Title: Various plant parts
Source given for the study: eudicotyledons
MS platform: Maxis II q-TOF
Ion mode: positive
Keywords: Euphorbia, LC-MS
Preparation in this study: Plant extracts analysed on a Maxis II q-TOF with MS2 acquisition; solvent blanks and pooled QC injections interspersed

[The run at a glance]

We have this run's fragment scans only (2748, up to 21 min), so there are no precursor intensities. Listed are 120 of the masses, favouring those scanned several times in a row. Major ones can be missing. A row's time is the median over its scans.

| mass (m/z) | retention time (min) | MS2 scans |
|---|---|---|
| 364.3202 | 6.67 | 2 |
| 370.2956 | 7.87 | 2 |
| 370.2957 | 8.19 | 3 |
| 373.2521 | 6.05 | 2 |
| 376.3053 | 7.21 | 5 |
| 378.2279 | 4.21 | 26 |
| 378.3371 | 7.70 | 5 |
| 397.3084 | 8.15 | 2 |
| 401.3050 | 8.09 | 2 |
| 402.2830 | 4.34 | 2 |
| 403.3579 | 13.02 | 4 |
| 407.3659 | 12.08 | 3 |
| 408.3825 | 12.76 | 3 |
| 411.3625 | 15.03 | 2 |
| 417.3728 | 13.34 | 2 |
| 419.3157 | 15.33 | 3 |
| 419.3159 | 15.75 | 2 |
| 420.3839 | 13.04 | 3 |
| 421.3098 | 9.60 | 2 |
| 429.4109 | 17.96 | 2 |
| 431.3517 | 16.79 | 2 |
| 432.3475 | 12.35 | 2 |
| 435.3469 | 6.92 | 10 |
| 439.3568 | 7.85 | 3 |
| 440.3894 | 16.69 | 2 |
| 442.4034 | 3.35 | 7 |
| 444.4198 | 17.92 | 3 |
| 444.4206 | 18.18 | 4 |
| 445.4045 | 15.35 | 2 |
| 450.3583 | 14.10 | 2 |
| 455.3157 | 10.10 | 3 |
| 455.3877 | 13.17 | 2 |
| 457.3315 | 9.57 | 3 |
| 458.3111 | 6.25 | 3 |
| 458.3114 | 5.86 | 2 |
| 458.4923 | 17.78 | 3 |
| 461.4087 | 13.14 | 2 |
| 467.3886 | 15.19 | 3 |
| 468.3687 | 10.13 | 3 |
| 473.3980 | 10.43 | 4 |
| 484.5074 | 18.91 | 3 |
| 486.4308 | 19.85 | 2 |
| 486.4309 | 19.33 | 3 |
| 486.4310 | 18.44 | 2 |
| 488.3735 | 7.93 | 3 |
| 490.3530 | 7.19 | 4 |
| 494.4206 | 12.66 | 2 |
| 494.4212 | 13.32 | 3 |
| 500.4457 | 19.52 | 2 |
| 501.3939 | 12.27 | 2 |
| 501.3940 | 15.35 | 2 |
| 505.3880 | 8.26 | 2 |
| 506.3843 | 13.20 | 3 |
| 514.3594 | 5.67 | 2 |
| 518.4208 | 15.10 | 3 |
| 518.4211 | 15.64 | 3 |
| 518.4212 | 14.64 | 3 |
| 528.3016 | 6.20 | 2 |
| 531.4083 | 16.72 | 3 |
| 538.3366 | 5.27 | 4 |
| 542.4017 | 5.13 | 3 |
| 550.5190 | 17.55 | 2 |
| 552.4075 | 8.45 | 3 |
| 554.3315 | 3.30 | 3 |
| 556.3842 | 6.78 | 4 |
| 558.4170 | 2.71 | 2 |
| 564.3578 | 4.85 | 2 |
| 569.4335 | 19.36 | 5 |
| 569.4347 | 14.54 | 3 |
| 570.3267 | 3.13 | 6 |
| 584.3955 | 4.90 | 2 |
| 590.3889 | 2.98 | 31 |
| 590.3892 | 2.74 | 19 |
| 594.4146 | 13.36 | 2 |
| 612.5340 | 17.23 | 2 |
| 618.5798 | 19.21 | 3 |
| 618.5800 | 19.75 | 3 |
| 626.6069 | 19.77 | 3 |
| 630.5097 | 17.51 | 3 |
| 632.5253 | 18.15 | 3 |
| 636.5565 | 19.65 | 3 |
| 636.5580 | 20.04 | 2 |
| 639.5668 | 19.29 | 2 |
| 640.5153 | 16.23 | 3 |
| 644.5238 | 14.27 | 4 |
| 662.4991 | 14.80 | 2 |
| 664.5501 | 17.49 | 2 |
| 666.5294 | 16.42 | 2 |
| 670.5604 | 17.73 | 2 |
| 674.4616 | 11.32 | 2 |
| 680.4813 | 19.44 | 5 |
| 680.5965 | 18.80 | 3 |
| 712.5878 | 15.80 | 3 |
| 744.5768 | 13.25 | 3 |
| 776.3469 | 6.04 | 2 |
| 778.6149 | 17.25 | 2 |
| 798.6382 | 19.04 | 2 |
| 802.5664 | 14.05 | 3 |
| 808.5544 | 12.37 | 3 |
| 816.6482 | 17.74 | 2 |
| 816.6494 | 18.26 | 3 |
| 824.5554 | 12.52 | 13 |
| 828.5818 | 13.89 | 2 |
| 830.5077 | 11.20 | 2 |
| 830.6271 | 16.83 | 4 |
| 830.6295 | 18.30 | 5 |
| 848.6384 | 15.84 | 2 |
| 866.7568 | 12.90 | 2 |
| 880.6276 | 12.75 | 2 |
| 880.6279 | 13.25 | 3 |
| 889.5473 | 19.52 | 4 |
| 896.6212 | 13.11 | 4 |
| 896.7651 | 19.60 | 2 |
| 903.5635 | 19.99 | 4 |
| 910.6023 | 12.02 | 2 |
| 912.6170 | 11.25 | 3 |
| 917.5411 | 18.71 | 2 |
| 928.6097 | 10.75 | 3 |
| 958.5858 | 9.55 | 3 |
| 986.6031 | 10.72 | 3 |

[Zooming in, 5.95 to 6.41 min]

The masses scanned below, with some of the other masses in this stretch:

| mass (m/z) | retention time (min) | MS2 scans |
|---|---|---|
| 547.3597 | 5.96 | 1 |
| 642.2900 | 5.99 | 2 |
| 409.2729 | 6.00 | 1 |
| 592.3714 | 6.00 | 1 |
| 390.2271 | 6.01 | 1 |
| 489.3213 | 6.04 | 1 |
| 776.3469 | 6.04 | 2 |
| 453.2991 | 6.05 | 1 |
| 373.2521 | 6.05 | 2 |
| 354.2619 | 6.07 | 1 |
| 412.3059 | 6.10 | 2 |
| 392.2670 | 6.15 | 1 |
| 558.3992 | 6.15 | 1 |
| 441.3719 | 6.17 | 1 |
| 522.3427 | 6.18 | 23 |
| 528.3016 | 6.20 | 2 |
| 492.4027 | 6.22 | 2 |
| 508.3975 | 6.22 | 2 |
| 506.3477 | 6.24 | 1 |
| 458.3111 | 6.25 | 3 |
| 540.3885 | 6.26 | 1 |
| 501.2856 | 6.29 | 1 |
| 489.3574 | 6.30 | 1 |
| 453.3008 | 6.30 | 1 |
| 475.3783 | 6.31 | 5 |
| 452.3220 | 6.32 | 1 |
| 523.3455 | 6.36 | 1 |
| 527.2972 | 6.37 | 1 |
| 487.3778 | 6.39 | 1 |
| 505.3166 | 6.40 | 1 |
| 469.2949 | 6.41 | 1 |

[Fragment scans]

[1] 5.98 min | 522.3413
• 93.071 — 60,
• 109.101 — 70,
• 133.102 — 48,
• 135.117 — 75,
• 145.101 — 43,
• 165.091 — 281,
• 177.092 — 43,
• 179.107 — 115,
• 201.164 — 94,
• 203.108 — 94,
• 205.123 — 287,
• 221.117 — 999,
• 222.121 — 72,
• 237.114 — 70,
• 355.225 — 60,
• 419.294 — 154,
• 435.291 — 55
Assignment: Ion C29H48NO7+, likely [M+NH4]+ of C29H44O7; structure open. Estimated probability 0.93.
Peak assignments:
- m/z 93.071 C7H9+
- m/z 109.101 C8H13+
- m/z 145.101 C11H13+
- m/z 165.091 C10H13O2+
- m/z 177.092 C11H13O2+
- m/z 179.107 C11H15O2+
- m/z 201.164 C15H21+
- m/z 205.123 C13H17O2+
- m/z 221.117 C13H17O3+

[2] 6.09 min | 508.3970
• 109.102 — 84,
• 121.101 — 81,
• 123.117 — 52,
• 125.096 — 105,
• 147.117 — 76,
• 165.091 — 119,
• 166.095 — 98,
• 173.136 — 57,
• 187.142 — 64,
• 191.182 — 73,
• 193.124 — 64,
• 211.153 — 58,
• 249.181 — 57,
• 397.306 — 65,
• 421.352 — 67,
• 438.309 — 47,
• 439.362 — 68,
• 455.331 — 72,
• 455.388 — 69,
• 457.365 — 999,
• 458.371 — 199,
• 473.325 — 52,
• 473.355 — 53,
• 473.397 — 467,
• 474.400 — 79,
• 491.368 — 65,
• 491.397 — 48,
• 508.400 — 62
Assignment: Ion formula probably C30H54NO5+. This scan alone may not settle the call.

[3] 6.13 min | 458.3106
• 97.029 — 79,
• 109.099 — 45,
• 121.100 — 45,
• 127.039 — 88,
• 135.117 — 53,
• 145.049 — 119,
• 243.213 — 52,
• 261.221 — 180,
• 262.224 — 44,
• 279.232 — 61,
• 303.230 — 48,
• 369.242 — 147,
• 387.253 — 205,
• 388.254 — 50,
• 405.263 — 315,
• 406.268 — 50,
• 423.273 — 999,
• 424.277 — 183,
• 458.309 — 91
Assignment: Ion C24H44NO7+, likely [M+NH4]+ of C24H40O7; structure open. Estimated probability 0.98.
Peak assignments:
- m/z 97.029 C5H5O2+
- m/z 127.039 C6H7O3+
- m/z 145.049 C6H9O4+
- m/z 261.221 C18H29O+ (C6H15NO6 lost)
- m/z 279.232 C18H31O2+ (C6H13NO5 lost)
- m/z 369.242 C24H33O3+
- m/z 387.253 C24H35O4+
- m/z 405.263 C24H37O5+ (2 H2O + NH3 lost)
- m/z 423.273 C24H39O6+ (H2O + NH3 lost)
- m/z 458.309 precursor

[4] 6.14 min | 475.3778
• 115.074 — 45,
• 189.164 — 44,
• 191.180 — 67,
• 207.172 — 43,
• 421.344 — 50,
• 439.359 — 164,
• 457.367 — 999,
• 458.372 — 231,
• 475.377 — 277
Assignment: Ion C30H51O4+, likely [M+H]+ of C30H50O4; structure open. Estimated probability 0.85.
Peak assignments:
- m/z 189.164 C14H21+
- m/z 191.180 C14H23+
- m/z 421.344 C30H45O+ (3 H2O lost)
- m/z 439.359 C30H47O2+ (2 H2O lost)
- m/z 457.367 C30H49O3+ (H2O lost)
- m/z 475.377 precursor

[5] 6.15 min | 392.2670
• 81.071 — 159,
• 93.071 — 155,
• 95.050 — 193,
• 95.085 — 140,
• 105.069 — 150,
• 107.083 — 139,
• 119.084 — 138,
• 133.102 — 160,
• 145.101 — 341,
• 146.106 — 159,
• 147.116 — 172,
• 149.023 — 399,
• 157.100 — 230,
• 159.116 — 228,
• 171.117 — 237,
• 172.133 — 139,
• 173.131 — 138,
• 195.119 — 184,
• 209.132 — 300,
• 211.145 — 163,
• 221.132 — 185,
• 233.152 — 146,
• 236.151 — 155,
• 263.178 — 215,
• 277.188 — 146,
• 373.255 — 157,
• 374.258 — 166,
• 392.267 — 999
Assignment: Low-mass fragments fit 172.133 C9H18NO2+, 171.117 C13H15+, 145.101 C11H13+, 105.069 C8H9+, 95.085 C7H11+.

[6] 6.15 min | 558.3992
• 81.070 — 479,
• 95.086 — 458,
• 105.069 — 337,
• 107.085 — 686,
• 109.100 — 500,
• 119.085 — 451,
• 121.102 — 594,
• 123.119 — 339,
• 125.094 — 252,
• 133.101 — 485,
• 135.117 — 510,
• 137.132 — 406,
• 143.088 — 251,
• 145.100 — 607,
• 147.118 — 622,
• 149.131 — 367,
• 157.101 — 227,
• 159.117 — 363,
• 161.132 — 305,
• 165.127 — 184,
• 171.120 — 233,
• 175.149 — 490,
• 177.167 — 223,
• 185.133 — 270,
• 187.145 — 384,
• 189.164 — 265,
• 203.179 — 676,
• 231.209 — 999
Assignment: Ion formula probably C30H56NO8+. This ion alone may not settle the call. Estimated probability 0.86.
Peak assignments:
- m/z 81.070 C6H9+
- m/z 95.086 C7H11+
- m/z 107.085 C8H11+
- m/z 109.100 C8H13+
- m/z 119.085 C9H11+
- m/z 137.132 C10H17+
- m/z 157.101 C12H13+
- m/z 165.127 C11H17O+
- m/z 185.133 C14H17+
- m/z 189.164 C14H21+

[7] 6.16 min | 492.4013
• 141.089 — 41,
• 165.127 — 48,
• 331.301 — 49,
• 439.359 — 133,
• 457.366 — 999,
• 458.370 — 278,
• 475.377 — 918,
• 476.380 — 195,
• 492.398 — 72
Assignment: Ion C30H54NO4+, likely [M+NH4]+ of C30H50O4; structure open. Estimated probability 0.97.
Peak assignments:
- m/z 165.127 C11H17O+
- m/z 457.366 C30H49O3+ (H2O + NH3 lost)
- m/z 475.377 C30H51O4+ (NH3 lost)

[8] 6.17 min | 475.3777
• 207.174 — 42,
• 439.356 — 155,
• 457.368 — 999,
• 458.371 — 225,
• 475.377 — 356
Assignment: Ion C30H51O4+, likely [M+H]+ of C30H50O4; structure open. Estimated probability 0.86.
Peak assignments:
- m/z 207.174 C14H23O+
- m/z 439.356 C30H47O2+ (2 H2O lost)
- m/z 457.368 C30H49O3+ (H2O lost)
- m/z 475.377 precursor

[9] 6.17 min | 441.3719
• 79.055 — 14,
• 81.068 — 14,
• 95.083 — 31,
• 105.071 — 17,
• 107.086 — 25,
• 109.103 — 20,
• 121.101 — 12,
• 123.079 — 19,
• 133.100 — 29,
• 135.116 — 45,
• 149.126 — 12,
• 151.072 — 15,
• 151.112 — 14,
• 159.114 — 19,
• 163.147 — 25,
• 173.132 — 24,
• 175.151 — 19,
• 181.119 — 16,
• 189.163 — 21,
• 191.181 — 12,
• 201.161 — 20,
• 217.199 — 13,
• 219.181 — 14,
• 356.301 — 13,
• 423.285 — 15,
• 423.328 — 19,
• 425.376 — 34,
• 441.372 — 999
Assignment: Ion formula C30H49O2+; adduct and structure open.

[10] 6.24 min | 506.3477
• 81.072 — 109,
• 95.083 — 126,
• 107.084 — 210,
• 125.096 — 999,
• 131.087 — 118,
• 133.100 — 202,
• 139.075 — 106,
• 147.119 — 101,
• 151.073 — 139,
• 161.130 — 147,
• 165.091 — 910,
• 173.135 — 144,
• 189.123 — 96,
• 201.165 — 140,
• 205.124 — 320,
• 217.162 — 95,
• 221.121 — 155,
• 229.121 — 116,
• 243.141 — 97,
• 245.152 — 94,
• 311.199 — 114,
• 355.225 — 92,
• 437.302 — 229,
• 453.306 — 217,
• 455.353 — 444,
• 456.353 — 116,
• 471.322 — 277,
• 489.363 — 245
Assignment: Ion formula C29H48NO6+; adduct and structure open.

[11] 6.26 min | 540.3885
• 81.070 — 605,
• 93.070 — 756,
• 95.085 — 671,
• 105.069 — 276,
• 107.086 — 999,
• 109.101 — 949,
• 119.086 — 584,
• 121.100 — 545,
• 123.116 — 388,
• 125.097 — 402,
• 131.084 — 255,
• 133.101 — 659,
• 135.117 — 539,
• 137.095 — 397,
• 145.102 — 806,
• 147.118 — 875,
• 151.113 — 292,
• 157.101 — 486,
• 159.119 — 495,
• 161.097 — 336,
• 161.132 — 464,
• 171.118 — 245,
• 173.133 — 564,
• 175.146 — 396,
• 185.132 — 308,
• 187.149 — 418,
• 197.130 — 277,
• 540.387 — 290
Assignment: Ion C30H54NO7+, likely [M+NH4]+ of C30H50O7; structure open. Estimated probability 0.90.
Peak assignments:
- m/z 81.070 C6H9+
- m/z 93.070 C7H9+
- m/z 95.085 C7H11+
- m/z 105.069 C8H9+
- m/z 107.086 C8H11+
- m/z 109.101 C8H13+
- m/z 119.086 C9H11+
- m/z 157.101 C12H13+
- m/z 173.133 C13H17+
- m/z 185.132 C14H17+
- m/z 187.149 C14H19+
- m/z 540.387 precursor

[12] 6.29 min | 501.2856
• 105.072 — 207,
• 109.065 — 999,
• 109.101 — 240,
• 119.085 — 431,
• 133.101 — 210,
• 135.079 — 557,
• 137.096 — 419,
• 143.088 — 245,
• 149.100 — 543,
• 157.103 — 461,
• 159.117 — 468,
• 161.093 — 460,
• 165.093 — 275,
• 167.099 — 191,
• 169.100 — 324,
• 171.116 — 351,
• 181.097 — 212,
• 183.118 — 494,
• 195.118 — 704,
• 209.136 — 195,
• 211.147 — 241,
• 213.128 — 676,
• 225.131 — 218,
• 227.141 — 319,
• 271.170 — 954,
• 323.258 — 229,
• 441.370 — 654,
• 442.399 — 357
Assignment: Low-mass fragments fit 171.116 C13H15+, 137.096 C9H13O+, 109.101 C8H13+, 109.065 C7H9O+.

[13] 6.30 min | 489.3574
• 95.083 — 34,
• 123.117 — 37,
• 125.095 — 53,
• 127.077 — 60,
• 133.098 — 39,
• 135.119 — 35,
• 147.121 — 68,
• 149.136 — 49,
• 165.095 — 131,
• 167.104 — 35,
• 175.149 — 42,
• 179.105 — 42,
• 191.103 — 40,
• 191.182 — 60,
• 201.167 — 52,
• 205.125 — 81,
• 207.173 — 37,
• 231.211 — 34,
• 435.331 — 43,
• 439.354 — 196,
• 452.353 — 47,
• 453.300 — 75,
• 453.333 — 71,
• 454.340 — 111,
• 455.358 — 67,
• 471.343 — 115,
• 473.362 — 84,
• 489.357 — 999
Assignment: Ion formula C30H49O5+; adduct and structure open.

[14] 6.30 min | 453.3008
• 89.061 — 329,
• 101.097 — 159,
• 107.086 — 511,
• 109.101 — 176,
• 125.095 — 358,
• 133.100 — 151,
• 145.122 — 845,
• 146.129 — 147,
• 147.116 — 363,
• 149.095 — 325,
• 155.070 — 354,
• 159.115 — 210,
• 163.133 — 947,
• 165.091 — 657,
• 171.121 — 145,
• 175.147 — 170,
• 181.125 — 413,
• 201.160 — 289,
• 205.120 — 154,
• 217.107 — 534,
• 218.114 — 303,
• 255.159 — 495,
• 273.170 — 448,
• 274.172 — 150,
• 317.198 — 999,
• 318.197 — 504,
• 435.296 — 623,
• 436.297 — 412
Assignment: Low-mass fragments fit 163.133 C8H19O3+, 146.129 C6H16N3O+, 109.101 C8H13+, 107.086 C8H11+.

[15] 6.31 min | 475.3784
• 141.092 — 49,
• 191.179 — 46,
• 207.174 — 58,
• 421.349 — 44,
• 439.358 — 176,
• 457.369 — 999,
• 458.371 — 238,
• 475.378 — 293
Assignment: Ion formula C30H51O4+; adduct and structure open. Estimated probability 1.00.
Peak assignments:
- m/z 141.092 C8H13O2+
- m/z 191.179 C14H23+
- m/z 207.174 C14H23O+
- m/z 439.358 C30H47O2+ (2 H2O lost)
- m/z 457.369 C30H49O3+ (H2O lost)
- m/z 475.378 precursor

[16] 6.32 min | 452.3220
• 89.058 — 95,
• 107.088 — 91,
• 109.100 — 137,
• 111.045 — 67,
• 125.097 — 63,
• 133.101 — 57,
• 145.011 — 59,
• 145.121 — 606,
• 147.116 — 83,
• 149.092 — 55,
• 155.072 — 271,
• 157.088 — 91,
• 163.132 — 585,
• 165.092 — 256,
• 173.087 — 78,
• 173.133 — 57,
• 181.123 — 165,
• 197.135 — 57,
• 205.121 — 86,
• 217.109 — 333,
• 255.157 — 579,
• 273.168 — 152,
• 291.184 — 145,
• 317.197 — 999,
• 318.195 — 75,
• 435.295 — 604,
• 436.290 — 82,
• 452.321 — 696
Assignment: Precursor loses NH3 to 435.295. Low-mass fragments fit 149.092 C5H13N2O3+.

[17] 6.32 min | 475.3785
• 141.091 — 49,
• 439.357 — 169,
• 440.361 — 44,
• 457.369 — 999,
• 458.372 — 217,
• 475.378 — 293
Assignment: Ion formula C30H51O4+; adduct and structure open. Estimated probability 1.00.
Peak assignments:
- m/z 141.091 C8H13O2+
- m/z 439.357 C30H47O2+ (2 H2O lost)
- m/z 457.369 C30H49O3+ (H2O lost)
- m/z 475.378 precursor

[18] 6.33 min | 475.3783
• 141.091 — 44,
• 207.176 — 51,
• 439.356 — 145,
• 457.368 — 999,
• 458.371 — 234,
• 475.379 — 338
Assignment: Ion formula C30H51O4+; adduct and structure open. Estimated probability 1.00.
Peak assignments:
- m/z 141.091 C8H13O2+
- m/z 439.356 C30H47O2+ (2 H2O lost)
- m/z 457.368 C30H49O3+ (H2O lost)
- m/z 475.379 precursor

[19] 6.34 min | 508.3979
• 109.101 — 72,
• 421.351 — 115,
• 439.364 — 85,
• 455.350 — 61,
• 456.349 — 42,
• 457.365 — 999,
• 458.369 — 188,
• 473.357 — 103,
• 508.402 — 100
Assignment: Ion C30H54NO5+, likely [M+NH4]+ of C30H50O5; structure open.

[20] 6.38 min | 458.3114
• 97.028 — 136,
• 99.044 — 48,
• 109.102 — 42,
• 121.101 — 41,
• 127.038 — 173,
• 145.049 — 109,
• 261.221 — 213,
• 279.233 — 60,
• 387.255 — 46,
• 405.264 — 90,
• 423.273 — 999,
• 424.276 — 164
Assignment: Ion C24H44NO7+, likely [M+NH4]+ of C24H40O7; structure open. Estimated probability 0.99.
Peak assignments:
- m/z 97.028 C5H5O2+
- m/z 99.044 C5H7O2+
- m/z 109.102 C8H13+
- m/z 127.038 C6H7O3+
- m/z 145.049 C6H9O4+
- m/z 261.221 C18H29O+ (C6H15NO6 lost)
- m/z 279.233 C18H31O2+ (C6H13NO5 lost)
- m/z 405.264 C24H37O5+ (2 H2O + NH3 lost)
- m/z 423.273 C24H39O6+ (H2O + NH3 lost)

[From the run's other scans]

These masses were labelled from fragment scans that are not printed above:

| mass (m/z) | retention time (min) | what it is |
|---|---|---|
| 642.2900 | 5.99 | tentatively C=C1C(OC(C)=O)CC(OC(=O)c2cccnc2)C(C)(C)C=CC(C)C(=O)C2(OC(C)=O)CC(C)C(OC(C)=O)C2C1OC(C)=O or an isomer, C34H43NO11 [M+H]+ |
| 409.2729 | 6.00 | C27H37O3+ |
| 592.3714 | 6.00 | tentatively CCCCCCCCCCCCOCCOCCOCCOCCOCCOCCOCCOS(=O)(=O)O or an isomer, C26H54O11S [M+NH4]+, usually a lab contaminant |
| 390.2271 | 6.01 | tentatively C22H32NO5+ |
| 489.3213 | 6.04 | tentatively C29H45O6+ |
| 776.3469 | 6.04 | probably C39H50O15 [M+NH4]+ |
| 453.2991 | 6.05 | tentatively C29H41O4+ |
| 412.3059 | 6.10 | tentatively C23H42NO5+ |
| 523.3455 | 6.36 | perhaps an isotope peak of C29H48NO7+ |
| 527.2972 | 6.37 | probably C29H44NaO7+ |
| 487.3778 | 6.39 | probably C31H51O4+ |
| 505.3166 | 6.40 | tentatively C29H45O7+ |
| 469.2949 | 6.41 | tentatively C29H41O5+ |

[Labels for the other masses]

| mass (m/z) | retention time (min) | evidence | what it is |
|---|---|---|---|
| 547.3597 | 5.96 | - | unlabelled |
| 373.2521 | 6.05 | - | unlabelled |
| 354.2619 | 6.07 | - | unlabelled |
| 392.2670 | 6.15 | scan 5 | unlabelled |
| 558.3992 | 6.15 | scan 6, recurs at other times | tentatively C30H56NO8+ (perhaps background, or a peak's tail) |
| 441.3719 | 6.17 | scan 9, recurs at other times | probably C30H49O2+ (perhaps background, or a peak's tail) |
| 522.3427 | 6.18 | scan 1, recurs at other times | probably C29H44O7 [M+NH4]+ (perhaps background, or a peak's tail) |
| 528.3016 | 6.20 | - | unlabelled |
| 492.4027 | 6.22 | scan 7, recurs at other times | probably C30H50O4 [M+NH4]+ (perhaps background, or a peak's tail) |
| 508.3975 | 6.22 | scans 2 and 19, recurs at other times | probably C30H50O5 [M+NH4]+ (perhaps background, or a peak's tail) |
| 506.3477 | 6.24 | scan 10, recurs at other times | probably C29H48NO6+ (perhaps background, or a peak's tail) |
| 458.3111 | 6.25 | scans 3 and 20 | probably C24H40O7 [M+NH4]+ |
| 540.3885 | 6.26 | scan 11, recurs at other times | probably C30H50O7 [M+NH4]+ (perhaps background, or a peak's tail) |
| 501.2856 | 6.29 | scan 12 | unlabelled |
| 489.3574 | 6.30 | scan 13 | probably C30H49O5+ |
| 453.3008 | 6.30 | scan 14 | unlabelled |
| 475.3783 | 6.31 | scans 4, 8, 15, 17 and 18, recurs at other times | probably C30H50O4 [M+H]+ (perhaps background, or a peak's tail) |
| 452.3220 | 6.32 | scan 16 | unlabelled |